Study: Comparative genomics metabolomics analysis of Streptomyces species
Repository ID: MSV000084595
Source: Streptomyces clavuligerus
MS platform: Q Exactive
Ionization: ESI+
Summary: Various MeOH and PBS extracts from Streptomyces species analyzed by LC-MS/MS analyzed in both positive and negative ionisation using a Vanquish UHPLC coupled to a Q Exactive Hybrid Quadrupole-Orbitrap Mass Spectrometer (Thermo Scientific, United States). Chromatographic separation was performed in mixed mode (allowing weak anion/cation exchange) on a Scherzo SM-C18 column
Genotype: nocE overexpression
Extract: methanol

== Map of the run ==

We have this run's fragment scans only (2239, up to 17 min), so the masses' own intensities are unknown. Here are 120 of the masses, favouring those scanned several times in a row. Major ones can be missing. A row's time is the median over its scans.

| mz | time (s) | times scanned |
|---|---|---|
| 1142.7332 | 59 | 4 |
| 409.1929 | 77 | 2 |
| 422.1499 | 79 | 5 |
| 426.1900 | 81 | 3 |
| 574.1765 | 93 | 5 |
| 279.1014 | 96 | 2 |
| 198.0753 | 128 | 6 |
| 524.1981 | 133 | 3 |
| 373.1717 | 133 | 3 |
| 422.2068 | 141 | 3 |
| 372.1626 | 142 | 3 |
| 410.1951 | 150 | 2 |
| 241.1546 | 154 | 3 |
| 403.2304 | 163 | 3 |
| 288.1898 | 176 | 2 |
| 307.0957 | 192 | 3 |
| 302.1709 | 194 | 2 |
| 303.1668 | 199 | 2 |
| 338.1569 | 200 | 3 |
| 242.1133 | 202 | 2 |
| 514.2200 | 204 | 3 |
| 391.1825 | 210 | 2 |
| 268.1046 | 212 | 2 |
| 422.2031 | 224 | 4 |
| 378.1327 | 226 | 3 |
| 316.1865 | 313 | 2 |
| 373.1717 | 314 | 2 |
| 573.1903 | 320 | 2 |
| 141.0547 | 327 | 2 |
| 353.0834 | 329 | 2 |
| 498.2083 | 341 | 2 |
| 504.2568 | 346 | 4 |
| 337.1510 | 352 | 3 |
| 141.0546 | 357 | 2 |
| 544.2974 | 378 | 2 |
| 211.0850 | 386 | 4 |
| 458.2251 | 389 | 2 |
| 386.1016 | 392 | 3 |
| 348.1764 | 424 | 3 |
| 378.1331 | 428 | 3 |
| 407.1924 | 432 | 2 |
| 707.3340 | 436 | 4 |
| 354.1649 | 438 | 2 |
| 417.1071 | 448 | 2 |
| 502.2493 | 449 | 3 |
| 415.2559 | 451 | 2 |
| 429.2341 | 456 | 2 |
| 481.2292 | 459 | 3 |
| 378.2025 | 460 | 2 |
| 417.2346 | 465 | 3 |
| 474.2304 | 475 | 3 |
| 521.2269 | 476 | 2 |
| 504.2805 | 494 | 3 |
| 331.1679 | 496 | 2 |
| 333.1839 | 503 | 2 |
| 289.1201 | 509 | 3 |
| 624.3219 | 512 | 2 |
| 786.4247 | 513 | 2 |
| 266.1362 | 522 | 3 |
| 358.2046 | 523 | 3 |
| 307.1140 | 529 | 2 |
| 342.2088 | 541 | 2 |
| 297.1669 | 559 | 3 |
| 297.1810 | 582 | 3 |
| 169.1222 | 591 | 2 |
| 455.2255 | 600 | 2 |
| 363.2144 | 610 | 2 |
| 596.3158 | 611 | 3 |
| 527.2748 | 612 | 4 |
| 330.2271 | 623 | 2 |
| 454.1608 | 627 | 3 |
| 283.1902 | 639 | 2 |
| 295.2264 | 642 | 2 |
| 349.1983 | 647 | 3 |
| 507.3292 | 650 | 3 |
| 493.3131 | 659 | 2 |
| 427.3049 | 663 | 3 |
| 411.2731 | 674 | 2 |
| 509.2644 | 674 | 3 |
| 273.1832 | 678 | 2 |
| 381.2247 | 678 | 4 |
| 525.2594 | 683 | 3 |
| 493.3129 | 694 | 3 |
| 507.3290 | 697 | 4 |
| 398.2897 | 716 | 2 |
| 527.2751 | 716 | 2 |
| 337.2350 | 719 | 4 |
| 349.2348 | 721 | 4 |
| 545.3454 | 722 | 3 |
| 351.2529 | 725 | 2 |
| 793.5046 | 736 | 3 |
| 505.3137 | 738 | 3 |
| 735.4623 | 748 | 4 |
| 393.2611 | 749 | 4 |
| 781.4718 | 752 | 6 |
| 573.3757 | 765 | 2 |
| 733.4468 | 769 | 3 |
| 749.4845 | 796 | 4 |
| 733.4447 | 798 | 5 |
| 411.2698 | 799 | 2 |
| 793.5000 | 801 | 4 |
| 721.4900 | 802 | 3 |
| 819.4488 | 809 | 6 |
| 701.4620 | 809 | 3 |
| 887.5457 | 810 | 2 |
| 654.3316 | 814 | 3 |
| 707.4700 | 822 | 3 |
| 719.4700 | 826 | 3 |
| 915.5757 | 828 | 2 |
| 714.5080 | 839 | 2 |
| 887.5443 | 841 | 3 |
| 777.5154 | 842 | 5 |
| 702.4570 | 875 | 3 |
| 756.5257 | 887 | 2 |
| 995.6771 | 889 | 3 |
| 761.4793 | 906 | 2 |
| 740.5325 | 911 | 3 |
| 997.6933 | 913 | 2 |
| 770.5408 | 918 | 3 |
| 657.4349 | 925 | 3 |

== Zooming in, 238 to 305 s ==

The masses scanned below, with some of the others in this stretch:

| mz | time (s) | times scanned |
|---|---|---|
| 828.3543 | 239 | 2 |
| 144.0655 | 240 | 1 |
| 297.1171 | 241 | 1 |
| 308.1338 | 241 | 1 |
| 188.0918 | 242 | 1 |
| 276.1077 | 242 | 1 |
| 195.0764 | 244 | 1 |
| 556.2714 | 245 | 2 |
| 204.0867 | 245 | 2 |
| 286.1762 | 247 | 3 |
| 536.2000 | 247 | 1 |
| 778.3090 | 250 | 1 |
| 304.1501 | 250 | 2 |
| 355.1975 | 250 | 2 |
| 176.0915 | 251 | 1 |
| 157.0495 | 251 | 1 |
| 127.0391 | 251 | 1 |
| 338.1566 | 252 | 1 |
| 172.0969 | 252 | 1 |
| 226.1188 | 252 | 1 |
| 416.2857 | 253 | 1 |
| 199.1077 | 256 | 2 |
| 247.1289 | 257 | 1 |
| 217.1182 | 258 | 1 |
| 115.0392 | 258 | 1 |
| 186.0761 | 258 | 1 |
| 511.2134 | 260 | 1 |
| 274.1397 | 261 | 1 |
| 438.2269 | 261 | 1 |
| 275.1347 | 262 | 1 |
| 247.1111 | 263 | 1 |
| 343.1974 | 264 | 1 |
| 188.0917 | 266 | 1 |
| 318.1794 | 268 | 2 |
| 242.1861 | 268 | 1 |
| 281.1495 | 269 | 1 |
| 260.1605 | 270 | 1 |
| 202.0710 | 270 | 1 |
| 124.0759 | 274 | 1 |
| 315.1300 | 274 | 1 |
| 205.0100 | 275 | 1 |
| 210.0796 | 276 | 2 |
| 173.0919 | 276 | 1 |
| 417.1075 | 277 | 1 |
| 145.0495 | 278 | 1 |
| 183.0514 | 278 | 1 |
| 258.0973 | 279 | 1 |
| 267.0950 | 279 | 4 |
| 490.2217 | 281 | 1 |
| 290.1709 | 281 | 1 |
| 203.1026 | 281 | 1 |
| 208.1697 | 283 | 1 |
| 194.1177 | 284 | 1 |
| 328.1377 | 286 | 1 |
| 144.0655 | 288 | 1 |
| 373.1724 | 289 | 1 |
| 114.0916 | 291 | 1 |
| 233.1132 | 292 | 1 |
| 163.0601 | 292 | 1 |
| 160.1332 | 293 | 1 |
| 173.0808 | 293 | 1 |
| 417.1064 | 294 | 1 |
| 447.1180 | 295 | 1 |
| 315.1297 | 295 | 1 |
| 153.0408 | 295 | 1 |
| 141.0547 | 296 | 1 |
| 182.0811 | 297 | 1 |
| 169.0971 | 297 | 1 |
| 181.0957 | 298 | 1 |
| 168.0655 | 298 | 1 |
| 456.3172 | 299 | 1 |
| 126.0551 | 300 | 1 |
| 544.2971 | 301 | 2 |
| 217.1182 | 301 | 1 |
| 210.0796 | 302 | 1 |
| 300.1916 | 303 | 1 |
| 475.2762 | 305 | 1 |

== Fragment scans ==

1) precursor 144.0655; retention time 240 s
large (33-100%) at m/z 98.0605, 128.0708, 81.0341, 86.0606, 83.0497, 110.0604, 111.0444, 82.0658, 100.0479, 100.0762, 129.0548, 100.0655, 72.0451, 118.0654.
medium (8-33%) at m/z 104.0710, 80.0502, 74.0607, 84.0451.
Composition C6H10NO3+; not identified further. (p = 0.98).
Annotated peaks:
72.0451: C3H6NO+ loss of C3H4O2
74.0607: C3H8NO+ loss of C3H2O2
80.0502: C5H6N+ loss of CH2O2 + H2O
81.0341: C5H5O+ loss of CH5NO2
82.0658: C5H8N+ loss of CH2O3
83.0497: C5H7O+ loss of CH3NO2
84.0451: C4H6NO+ loss of C2H4O2
86.0606: C4H8NO+ loss of C2H2O2
98.0605: C5H8NO+ loss of CH2O2
100.0762: C5H10NO+ loss of CO2

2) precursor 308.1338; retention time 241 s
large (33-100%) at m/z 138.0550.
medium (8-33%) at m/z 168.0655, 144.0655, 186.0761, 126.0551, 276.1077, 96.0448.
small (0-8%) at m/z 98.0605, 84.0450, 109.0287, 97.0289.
Ion C12H22NO8+, likely [M+H]+ of C12H21NO8; structure open. (p = 0.99). Likely class: Organooxygen compounds.
Annotated peaks:
84.0450: C4H6NO+
96.0448: C5H6NO+
98.0605: C5H8NO+
126.0551: C6H8NO2+ loss of C6H14O6
138.0550: C7H8NO2+
144.0655: C6H10NO3+ loss of C6H12O5
168.0655: C8H10NO3+
186.0761: C8H12NO4+ loss of C4H10O4
276.1077: C11H18NO7+ loss of CH4O
Chance of each structure for C12H21NO8 [M+H]+:
COC1OC(CO)C(O)C(OC(C)C(=O)O)C1NC(C)=O 0.47
none of these 0.53

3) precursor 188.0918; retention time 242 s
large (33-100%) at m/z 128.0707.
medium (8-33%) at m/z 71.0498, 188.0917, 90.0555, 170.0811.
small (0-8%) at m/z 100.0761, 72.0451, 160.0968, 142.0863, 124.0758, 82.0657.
Ion C8H14NO4+, likely [M+H]+ of C8H13NO4; structure open. (p = 0.75).
Annotated peaks:
71.0498: C4H7O+ loss of C4H7NO3
72.0451: C3H6NO+ loss of C5H8O3
90.0555: C3H8NO2+ loss of C5H6O2
100.0761: C5H10NO+ loss of C3H4O3
128.0707: C6H10NO2+ loss of C2H4O2
142.0863: C7H12NO2+ loss of CH2O2
160.0968: C7H14NO3+ loss of CO
170.0811: C8H12NO3+ loss of H2O
188.0917: precursor

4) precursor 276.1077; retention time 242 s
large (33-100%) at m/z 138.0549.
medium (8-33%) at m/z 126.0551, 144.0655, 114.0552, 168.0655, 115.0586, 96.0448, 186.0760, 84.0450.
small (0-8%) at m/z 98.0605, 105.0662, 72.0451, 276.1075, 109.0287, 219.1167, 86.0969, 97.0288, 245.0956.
Composition C11H18NO7+; not identified further. (p = 1.00). Likely class: Organooxygen compounds.
Annotated peaks:
72.0451: C3H6NO+
84.0450: C4H6NO+ loss of C7H12O6
96.0448: C5H6NO+ loss of C6H12O6
98.0605: C5H8NO+ loss of C6H10O6
114.0552: C5H8NO2+ loss of C6H10O5
126.0551: C6H8NO2+ loss of C5H10O5
138.0549: C7H8NO2+ loss of C4H10O5
144.0655: C6H10NO3+ loss of C5H8O4
168.0655: C8H10NO3+ loss of C3H8O4
186.0760: C8H12NO4+ loss of C3H6O3
276.1075: precursor

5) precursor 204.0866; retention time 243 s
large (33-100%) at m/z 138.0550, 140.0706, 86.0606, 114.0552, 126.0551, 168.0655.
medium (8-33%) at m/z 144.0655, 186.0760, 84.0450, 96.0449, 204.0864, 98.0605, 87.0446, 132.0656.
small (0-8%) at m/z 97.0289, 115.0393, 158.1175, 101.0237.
Composition C8H14NO5+; not identified further. (p = 1.00).
Annotated peaks:
84.0450: C4H6NO+ loss of C4H8O4
86.0606: C4H8NO+ loss of C4H6O4
87.0446: C4H7O2+ loss of C4H7NO3
96.0449: C5H6NO+ loss of C3H8O4
97.0289: C5H5O2+ loss of C3H9NO3
98.0605: C5H8NO+ loss of C3H6O4
101.0237: C4H5O3+ loss of C4H9NO2
114.0552: C5H8NO2+ loss of C3H6O3
115.0393: C5H7O3+ loss of C3H7NO2
126.0551: C6H8NO2+ loss of C2H6O3
132.0656: C5H10NO3+ loss of C3H4O2
138.0550: C7H8NO2+
140.0706: C7H10NO2+ loss of CH2O2 + H2O
144.0655: C6H10NO3+ loss of C2H4O2
168.0655: C8H10NO3+ loss of 2 H2O
186.0760: C8H12NO4+ loss of H2O
204.0864: precursor

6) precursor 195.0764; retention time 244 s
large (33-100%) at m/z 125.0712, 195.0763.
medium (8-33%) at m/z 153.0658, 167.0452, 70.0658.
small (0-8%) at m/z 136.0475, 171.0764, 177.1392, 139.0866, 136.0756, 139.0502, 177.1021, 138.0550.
Composition C9H11N2O3+; not identified further. (p = 0.98).
Annotated peaks:
70.0658: C4H8N+ loss of C5H3NO3
125.0712: C6H9N2O+ loss of C3H2O2
153.0658: C7H9N2O2+ loss of C2H2O
167.0452: C7H7N2O3+ loss of C2H4
195.0763: precursor
Chance of each structure for C9H12N2O4 [M+H-H2O]+:
O=C(O)CC1NC(=O)C2CCCN2C1=O 0.27
none of these 0.73

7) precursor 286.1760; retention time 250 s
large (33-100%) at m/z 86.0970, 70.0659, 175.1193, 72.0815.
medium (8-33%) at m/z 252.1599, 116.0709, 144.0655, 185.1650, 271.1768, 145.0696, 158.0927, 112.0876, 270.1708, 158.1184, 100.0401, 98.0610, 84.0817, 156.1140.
Ion C13H24N3O4+, likely [M+H]+ of C13H23N3O4; structure open. (p = 0.94).
Annotated peaks:
70.0659: C4H8N+
72.0815: C4H10N+
84.0817: C5H10N+
86.0970: C5H12N+
98.0610: C5H8NO+ loss of C8H16N2O3
100.0401: C4H6NO2+ loss of C9H18N2O2
112.0876: C5H10N3+ loss of C8H14O4
116.0709: C5H10NO2+ loss of C8H14N2O2
144.0655: C6H10NO3+ loss of C7H14N2O
156.1140: C7H14N3O+ loss of C6H10O3
158.0927: C6H12N3O2+ loss of C7H12O2
158.1184: C8H16NO2+ loss of C5H8N2O2
185.1650: C10H21N2O+ loss of C3H3NO3

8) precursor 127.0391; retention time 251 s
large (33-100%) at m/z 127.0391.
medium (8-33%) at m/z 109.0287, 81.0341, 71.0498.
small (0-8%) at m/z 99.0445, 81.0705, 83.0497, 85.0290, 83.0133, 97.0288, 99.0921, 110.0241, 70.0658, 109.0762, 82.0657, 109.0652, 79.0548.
Composition C6H7O3+; not identified further. (p = 1.00).
Annotated peaks:
71.0498: C4H7O+ loss of C2O2
81.0341: C5H5O+ loss of CH2O2
83.0133: C4H3O2+ loss of C2H4O
83.0497: C5H7O+ loss of CO2
85.0290: C4H5O2+ loss of C2H2O
97.0288: C5H5O2+ loss of CH2O
99.0445: C5H7O2+ loss of CO
109.0287: C6H5O2+ loss of H2O
127.0391: precursor

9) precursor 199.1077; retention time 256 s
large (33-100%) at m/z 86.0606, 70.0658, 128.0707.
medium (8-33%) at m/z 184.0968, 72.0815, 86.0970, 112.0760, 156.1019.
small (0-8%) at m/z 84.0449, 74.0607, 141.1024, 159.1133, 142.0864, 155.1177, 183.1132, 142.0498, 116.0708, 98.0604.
Composition C9H15N2O3+; not identified further. (p = 1.00).
Annotated peaks:
70.0658: C4H8N+ loss of C5H7NO3
72.0815: C4H10N+ loss of C5H5NO3
74.0607: C3H8NO+ loss of C6H7NO2
84.0449: C4H6NO+ loss of C5H9NO2
86.0606: C4H8NO+ loss of C5H7NO2
86.0970: C5H12N+ loss of C4H3NO3
112.0760: C6H10NO+ loss of C3H5NO2
128.0707: C6H10NO2+ loss of C3H5NO
141.1024: C7H13N2O+ loss of C2H2O2
142.0864: C7H12NO2+ loss of C2H3NO
155.1177: C8H15N2O+ loss of CO2
156.1019: C8H14NO2+ loss of HNCO

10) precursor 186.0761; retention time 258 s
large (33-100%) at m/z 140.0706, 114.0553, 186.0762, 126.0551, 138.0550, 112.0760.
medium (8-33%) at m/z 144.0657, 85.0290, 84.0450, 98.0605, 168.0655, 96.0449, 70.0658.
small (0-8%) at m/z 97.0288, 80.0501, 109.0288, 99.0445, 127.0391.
Composition C8H12NO4+; not identified further. (p = 1.00).
Annotated peaks:
70.0658: C4H8N+ loss of C4H4O4
80.0501: C5H6N+ loss of C3H6O4
84.0450: C4H6NO+ loss of C4H6O3
85.0290: C4H5O2+ loss of C4H7NO2
96.0449: C5H6NO+ loss of C3H6O3
97.0288: C5H5O2+ loss of C3H7NO2
98.0605: C5H8NO+ loss of C3H4O3
109.0288: C6H5O2+ loss of C2H7NO2
112.0760: C6H10NO+ loss of C2H2O3
114.0553: C5H8NO2+ loss of C3H4O2
126.0551: C6H8NO2+ loss of C2H4O2
138.0550: C7H8NO2+ loss of CH4O2
140.0706: C7H10NO2+ loss of CH2O2
144.0657: C6H10NO3+ loss of C2H2O
168.0655: C8H10NO3+ loss of H2O
186.0762: precursor

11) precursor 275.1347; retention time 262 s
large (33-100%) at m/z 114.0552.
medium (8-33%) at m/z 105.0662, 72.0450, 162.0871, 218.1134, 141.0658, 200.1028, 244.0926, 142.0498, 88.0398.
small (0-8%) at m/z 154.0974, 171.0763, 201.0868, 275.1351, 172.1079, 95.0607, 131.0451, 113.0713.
Ion C10H19N4O5+, likely [M+H]+ of C10H18N4O5; structure open. (p = 0.99).
Annotated peaks:
72.0450: C3H6NO+
88.0398: C3H6NO2+ loss of C7H13N3O3
105.0662: C3H9N2O2+ loss of C7H10N2O3
114.0552: C5H8NO2+ loss of C5H11N3O3
141.0658: C6H9N2O2+ loss of C4H10N2O3
142.0498: C6H8NO3+ loss of C4H11N3O2
154.0974: C7H12N3O+ loss of C3H7NO4
162.0871: C5H12N3O3+ loss of C5H7NO2
171.0763: C7H11N2O3+ loss of C3H8N2O2
200.1028: C8H14N3O3+ loss of C2H5NO2
201.0868: C8H13N2O4+ loss of C2H6N2O
218.1134: C8H16N3O4+ loss of C2H3NO
244.0926: C9H14N3O5+ loss of CH5N
275.1351: precursor

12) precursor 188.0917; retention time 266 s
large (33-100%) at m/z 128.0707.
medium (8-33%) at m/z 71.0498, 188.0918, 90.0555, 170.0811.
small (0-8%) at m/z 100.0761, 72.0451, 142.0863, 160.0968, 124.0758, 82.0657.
Ion C8H14NO4+, likely [M+H]+ of C8H13NO4; structure open. (p = 0.75).
Annotated peaks:
71.0498: C4H7O+ loss of C4H7NO3
72.0451: C3H6NO+ loss of C5H8O3
90.0555: C3H8NO2+ loss of C5H6O2
100.0761: C5H10NO+ loss of C3H4O3
124.0758: C7H10NO+ loss of CH2O2 + H2O
128.0707: C6H10NO2+ loss of C2H4O2
142.0863: C7H12NO2+ loss of CH2O2
160.0968: C7H14NO3+ loss of CO
170.0811: C8H12NO3+ loss of H2O
188.0918: precursor

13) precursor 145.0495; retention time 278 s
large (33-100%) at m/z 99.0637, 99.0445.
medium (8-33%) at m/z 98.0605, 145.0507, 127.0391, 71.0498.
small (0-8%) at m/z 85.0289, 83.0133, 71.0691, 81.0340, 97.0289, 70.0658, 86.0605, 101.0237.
Ion formula probably C6H9O4+.

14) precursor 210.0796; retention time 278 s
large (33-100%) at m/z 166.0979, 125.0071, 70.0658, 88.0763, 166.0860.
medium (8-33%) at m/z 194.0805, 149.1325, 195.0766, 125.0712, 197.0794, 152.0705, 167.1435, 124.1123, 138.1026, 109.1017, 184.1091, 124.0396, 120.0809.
Ion formula probably C7H16NO4S+. A better scan would help confirm this. Some main peaks are unassigned, so the spectrum may be mixed.

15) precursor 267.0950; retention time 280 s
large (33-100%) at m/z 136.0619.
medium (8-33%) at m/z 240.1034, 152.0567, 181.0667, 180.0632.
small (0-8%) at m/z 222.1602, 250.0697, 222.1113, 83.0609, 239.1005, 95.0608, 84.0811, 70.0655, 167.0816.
Ion formula probably C10H16N2NaO5+. This ion alone may not settle the call. (p = 0.79).
Annotated peaks:
180.0632: C7H11NNaO3+ loss of C3H5NO2
250.0697: C10H13NNaO5+ loss of NH3

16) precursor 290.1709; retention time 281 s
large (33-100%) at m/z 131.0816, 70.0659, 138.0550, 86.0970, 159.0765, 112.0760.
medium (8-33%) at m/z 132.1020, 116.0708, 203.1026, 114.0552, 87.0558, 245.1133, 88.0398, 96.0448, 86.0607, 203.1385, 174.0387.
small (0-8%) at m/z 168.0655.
Ion formula probably C12H24N3O5+. (p = 0.71).
Annotated peaks:
70.0659: C4H8N+
86.0607: C4H8NO+
86.0970: C5H12N+
87.0558: C3H7N2O+
88.0398: C3H6NO2+
96.0448: C5H6NO+ loss of C7H18N2O4
112.0760: C6H10NO+ loss of C6H14N2O4
114.0552: C5H8NO2+ loss of C7H16N2O3
116.0708: C5H10NO2+ loss of C7H14N2O3
131.0816: C5H11N2O2+ loss of C7H13NO3
132.1020: C6H14NO2+ loss of C6H10N2O3
138.0550: C7H8NO2+
159.0765: C6H11N2O3+ loss of C6H13NO2
203.1026: C8H15N2O4+ loss of C4H9NO
203.1385: C9H19N2O3+ loss of C3H5NO2
245.1133: C10H17N2O5+ loss of C2H7N

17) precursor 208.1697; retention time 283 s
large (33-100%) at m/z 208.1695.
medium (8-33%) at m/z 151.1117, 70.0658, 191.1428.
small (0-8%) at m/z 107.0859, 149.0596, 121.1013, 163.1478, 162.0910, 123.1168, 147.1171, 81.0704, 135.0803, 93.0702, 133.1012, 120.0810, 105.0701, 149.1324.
Ion C13H22NO+, likely [M+H]+ of C13H21NO; structure open. (p = 0.75).
Annotated peaks:
70.0658: C4H8N+ loss of C9H14O
107.0859: C8H11+ loss of C5H11NO
121.1013: C9H13+ loss of C4H9NO
123.1168: C9H15+ loss of C4H7NO
147.1171: C11H15+ loss of C2H7NO
151.1117: C10H15O+ loss of C3H7N
163.1478: C12H19+ loss of CH3NO
191.1428: C13H19O+ loss of NH3
208.1695: precursor

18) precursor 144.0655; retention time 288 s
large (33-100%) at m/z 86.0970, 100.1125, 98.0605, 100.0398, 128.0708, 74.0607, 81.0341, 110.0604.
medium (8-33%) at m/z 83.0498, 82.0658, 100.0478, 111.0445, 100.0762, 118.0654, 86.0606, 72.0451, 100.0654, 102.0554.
Composition C6H10NO3+; not identified further. (p = 0.99).
Annotated peaks:
72.0451: C3H6NO+ loss of C3H4O2
74.0607: C3H8NO+ loss of C3H2O2
81.0341: C5H5O+ loss of CH5NO2
82.0658: C5H8N+ loss of CH2O3
83.0498: C5H7O+ loss of CH3NO2
86.0606: C4H8NO+ loss of C2H2O2
98.0605: C5H8NO+ loss of CH2O2
100.0398: C4H6NO2+ loss of C2H4O
100.0762: C5H10NO+ loss of CO2
102.0554: C4H8NO2+ loss of C2H2O

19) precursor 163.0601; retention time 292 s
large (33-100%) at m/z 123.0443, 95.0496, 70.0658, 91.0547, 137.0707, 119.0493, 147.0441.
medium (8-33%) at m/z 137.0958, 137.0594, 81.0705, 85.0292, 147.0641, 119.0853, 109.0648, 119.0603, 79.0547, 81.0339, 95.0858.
Fragments with one fitting formula: 119.0603 C7H7N2+, 109.0648 C7H9O+, 95.0496 C6H7O+.

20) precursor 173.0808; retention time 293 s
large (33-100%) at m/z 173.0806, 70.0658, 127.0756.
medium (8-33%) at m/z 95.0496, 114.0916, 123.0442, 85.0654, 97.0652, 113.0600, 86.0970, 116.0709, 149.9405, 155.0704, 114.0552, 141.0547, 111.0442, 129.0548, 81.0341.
Precursor loses H2O to 155.0704, CH4O to 141.0547, CH2O2 to 127.0756, C2H4O2 to 113.0600. Fragments with one fitting formula: 155.0704 C8H11O3+, 141.0547 C7H9O3+, 129.0548 C6H9O3+, 127.0756 C7H11O2+, 116.0709 C5H10NO2+, 114.0552 C5H8NO2+, 113.0600 C6H9O2+, 111.0442 C6H7O2+, 97.0652 C6H9O+, 95.0496 C6H7O+, 85.0654 C5H9O+, 81.0341 C5H5O+.

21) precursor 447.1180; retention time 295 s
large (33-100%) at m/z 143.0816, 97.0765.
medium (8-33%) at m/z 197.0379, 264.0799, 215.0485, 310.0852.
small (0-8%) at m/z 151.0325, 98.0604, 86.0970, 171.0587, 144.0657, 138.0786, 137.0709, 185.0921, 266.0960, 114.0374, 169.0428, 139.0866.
Tentatively Cephamycin C, COC1(NC(=O)CCCC(N)C(=O)O)C(=O)N2C(C(=O)O)=C(COC(N)=O)CSC21 (C16H22N4O9S, [M+H]+). (p = 0.69).
Annotated peaks:
86.0970: C5H12N+
97.0765: C5H9N2+
98.0604: C5H8NO+
137.0709: C7H9N2O+
143.0816: C6H11N2O2+
144.0657: C6H10NO3+
151.0325: C7H7N2S+
171.0587: C7H11N2OS+
185.0921: C8H13N2O3+
264.0799: C12H14N3O2S+ loss of C4H9NO7
266.0960: C12H16N3O2S+ loss of C4H7NO7
310.0852: C13H16N3O4S+ loss of C3H7NO5
Chance of each structure for C16H22N4O9S [M+H]+:
Cephamycin C, COC1(NC(=O)CCCC(N)C(=O)O)C(=O)N2C(C(=O)O)=C(COC(N)=O)CSC21 0.69
none of these 0.31

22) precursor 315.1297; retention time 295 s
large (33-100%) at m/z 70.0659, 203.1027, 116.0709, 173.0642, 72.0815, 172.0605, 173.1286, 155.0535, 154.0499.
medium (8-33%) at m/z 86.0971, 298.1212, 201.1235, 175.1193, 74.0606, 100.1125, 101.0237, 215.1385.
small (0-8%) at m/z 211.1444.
Ion C12H19N4O6+, likely [M+H]+ of C12H18N4O6; structure open. A better scan would help confirm this. (p = 0.80).
Annotated peaks:
70.0659: C4H8N+
72.0815: C4H10N+
74.0606: C3H8NO+
86.0971: C5H12N+
100.1125: C6H14N+
101.0237: C4H5O3+
116.0709: C5H10NO2+ loss of C7H9N3O4
154.0499: C7H8NO3+ loss of C5H11N3O3
172.0605: C7H10NO4+ loss of C5H9N3O2
173.1286: C8H17N2O2+ loss of C4H2N2O4
175.1193: C6H15N4O2+ loss of C6H4O4
201.1235: C9H17N2O3+ loss of C3H2N2O3
203.1027: C8H15N2O4+ loss of C4H4N2O2
211.1444: C11H19N2O2+ loss of CN2O4
215.1385: C10H19N2O3+ loss of C2N2O3

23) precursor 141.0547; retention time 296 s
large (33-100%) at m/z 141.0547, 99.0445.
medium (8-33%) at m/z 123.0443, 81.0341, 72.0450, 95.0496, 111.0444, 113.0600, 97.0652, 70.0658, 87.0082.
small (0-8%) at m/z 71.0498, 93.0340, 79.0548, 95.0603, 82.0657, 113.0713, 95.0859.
Precursor loses H2O to 123.0443, C2H2O to 99.0445, CH2O2 to 95.0496, C2H4O2 to 81.0341. Fragments with one fitting formula: 123.0443 C7H7O2+, 113.0600 C6H9O2+, 111.0444 C6H7O2+, 99.0445 C5H7O2+, 97.0652 C6H9O+, 95.0603 C5H7N2+, 95.0496 C6H7O+, 93.0340 C6H5O+, 87.0082 C3H3O3+, 81.0341 C5H5O+, 79.0548 C6H7+.

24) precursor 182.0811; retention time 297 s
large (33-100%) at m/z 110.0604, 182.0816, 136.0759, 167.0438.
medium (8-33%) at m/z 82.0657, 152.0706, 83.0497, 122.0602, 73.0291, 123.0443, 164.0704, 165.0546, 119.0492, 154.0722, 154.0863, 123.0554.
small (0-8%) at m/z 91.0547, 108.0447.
Ion C9H12NO3+, likely [M+H]+ of C9H11NO3; structure open. (p = 0.84).
Annotated peaks:
73.0291: C3H5O2+ loss of C6H7NO
82.0657: C5H8N+ loss of C4H4O3
83.0497: C5H7O+ loss of C4H5NO2
91.0547: C7H7+ loss of C2H5NO3
108.0447: C6H6NO+ loss of C3H6O2
110.0604: C6H8NO+ loss of C3H4O2
119.0492: C8H7O+ loss of CH5NO2
122.0602: C7H8NO+ loss of C2H4O2
123.0443: C7H7O2+ loss of C2H5NO
136.0759: C8H10NO+ loss of CH2O2
152.0706: C8H10NO2+ loss of CH2O
154.0863: C8H12NO2+ loss of CO
164.0704: C9H10NO2+ loss of H2O
165.0546: C9H9O3+ loss of NH3
182.0816: precursor
Chance of each structure for C9H11NO3 [M+H]+:
O=C(CCO)Nc1ccc(O)cc1 (in silico) 0.21
3-hydroxy-N-(2-hydroxyphenyl)propanamide, O=C(CCO)Nc1ccccc1O 0.05
none of these 0.74

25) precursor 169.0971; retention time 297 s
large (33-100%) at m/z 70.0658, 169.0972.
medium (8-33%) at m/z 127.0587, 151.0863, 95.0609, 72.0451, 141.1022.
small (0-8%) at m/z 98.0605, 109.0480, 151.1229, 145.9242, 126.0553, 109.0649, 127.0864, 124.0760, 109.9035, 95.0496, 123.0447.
Tentatively Cyclo(-Ala-Pro), CC1N=C(O)C2CCCN2C1=O (C8H12N2O2, [M+H]+). (p = 0.62). Likely class: Carboxylic acids and derivatives.
Annotated peaks:
70.0658: C4H8N+ loss of C4H5NO2
72.0451: C3H6NO+ loss of C5H7NO
95.0609: C5H7N2+ loss of C3H6O2
98.0605: C5H8NO+ loss of C3H5NO
109.0649: C7H9O+ loss of CH4N2O
124.0760: C7H10NO+ loss of CH3NO
126.0553: C6H8NO2+ loss of C2H5N
127.0864: C6H11N2O+ loss of C2H2O
141.1022: C7H13N2O+ loss of CO
151.0863: C8H11N2O+ loss of H2O
169.0972: precursor
Chance of each structure for C8H12N2O2 [M+H]+:
Cyclo(-Ala-Pro), CC1N=C(O)C2CCCN2C1=O 0.62
none of these 0.38

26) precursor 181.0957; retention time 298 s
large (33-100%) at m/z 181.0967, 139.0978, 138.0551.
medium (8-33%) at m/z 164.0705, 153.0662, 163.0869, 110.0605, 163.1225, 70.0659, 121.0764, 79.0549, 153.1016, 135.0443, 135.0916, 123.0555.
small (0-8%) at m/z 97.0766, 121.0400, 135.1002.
Precursor loses NH3 to 164.0705, CO to 153.1016, CH2O2 to 135.0916. Fragments with one fitting formula: 153.0662 C7H9N2O2+, 139.0978 C6H11N4+, 138.0551 C7H8NO2+, 135.0916 C8H11N2+, 123.0555 C6H7N2O+, 121.0764 C7H9N2+, 110.0605 C6H8NO+, 97.0766 C5H9N2+.

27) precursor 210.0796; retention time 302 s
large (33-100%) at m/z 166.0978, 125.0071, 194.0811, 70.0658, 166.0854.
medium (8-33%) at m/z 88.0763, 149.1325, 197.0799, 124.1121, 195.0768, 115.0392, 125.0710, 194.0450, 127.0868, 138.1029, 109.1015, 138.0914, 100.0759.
Ion formula probably C7H16NO4S+. A better scan would help confirm this. Some main peaks are unassigned, so the spectrum may be mixed.

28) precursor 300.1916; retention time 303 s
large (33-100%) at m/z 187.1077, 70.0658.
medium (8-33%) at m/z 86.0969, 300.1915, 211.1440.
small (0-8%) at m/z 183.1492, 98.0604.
Ion C14H26N3O4+, likely [M+H]+ of C14H25N3O4; structure open. (p = 1.00). Likely class: Carboxylic acids and derivatives.
Annotated peaks:
70.0658: C4H8N+
86.0969: C5H12N+
183.1492: C10H19N2O+ loss of C4H7NO3
187.1077: C8H15N2O3+ loss of C6H11NO
211.1440: C11H19N2O2+ loss of C3H7NO2
300.1915: precursor
Chance of each structure for C14H25N3O4 [M+H]+:
Ile-Pro-Ala, CCC(C)C(N)C(=O)N1CCCC1C(=O)NC(C)C(=O)O 0.16
Leu-Pro-Ala, CC(C)CC(N)C(=O)N1CCCC1C(=O)NC(C)C(=O)O 0.11
none of these 0.73

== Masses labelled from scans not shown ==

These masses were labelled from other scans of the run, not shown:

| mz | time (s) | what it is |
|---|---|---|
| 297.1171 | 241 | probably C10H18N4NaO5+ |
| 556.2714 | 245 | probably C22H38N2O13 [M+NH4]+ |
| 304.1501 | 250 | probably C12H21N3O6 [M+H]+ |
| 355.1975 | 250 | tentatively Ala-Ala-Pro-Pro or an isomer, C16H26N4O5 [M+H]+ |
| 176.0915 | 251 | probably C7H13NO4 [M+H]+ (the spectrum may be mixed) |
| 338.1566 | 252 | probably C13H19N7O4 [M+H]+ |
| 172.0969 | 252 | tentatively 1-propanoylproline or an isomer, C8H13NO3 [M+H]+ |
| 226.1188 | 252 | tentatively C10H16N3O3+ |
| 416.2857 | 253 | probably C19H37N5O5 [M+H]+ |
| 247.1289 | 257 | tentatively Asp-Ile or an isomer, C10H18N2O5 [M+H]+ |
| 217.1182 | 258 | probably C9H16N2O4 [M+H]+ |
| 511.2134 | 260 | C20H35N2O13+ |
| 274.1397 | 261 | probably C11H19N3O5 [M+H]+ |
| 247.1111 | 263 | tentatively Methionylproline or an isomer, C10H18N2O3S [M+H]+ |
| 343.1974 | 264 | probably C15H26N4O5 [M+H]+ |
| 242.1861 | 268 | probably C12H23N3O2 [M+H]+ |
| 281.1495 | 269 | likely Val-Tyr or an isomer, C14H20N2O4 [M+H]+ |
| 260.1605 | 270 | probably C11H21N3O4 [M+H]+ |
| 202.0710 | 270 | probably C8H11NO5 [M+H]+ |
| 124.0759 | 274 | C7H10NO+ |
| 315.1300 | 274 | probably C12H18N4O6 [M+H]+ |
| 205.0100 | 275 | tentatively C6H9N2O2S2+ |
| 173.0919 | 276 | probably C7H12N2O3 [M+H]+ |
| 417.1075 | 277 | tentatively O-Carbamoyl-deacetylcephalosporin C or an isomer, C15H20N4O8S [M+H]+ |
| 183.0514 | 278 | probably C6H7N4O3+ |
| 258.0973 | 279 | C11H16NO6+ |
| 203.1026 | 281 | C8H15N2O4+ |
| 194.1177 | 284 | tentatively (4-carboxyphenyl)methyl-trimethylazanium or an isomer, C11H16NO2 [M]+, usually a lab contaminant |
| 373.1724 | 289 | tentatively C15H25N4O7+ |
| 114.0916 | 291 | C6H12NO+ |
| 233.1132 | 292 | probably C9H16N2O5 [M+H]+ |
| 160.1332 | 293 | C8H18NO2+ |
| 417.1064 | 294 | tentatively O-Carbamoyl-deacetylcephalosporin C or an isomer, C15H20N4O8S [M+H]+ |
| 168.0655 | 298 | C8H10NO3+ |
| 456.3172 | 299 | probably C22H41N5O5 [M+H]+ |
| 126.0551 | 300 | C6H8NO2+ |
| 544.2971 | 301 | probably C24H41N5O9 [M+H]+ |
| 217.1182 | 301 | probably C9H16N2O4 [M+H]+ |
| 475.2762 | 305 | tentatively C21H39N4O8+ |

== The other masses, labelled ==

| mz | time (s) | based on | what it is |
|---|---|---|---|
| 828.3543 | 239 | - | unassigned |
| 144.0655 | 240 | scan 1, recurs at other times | C6H10NO3+ (perhaps background, or a peak's tail) |
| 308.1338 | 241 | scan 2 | probably C12H21NO8 [M+H]+ |
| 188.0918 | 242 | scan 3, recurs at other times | probably C8H13NO4 [M+H]+ (perhaps background, or a peak's tail) |
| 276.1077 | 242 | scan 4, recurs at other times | C11H18NO7+ (perhaps background, or a peak's tail) |
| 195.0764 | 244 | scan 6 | C9H11N2O3+ |
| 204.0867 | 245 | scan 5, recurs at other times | C8H14NO5+ (perhaps background, or a peak's tail) |
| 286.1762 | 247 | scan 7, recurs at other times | probably C13H23N3O4 [M+H]+ (perhaps background, or a peak's tail) |
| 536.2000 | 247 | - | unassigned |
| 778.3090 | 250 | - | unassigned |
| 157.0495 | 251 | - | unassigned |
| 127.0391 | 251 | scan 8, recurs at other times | C6H7O3+ (perhaps background, or a peak's tail) |
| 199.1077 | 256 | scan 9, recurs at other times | C9H15N2O3+ (perhaps background, or a peak's tail) |
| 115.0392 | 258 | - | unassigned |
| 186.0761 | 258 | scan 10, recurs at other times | C8H12NO4+ (perhaps background, or a peak's tail) |
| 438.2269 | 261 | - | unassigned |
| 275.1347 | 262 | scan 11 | probably C10H18N4O5 [M+H]+ |
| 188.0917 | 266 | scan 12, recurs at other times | probably C8H13NO4 [M+H]+ (perhaps background, or a peak's tail) |
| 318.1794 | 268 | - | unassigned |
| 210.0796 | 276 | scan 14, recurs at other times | tentatively C7H16NO4S+ (the spectrum may be mixed) (perhaps background, or a peak's tail) |
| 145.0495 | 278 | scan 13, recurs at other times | tentatively C6H9O4+ (perhaps background, or a peak's tail) |
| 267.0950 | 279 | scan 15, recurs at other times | tentatively C10H16N2NaO5+ (perhaps background, or a peak's tail) |
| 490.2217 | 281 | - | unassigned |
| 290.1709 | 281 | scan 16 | tentatively C12H24N3O5+ |
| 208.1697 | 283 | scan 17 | probably C13H21NO [M+H]+ |
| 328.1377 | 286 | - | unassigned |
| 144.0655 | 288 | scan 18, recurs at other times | C6H10NO3+ (perhaps background, or a peak's tail) |
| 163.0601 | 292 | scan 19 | unassigned |
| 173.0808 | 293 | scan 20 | unassigned |
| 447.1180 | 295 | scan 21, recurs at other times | tentatively Cephamycin C, C16H22N4O9S [M+H]+ (perhaps background, or a peak's tail) |
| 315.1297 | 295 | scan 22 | probably C12H18N4O6 [M+H]+ |
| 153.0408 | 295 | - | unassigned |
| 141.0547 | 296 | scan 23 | unassigned |
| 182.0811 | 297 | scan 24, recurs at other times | probably C9H11NO3 [M+H]+ (perhaps background, or a peak's tail) |
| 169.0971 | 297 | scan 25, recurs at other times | tentatively Cyclo(-Ala-Pro), C8H12N2O2 [M+H]+ (perhaps background, or a peak's tail) |
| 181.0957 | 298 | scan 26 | unassigned |
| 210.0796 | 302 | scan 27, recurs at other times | tentatively C7H16NO4S+ (the spectrum may be mixed) (perhaps background, or a peak's tail) |
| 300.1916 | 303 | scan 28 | probably C14H25N3O4 [M+H]+ |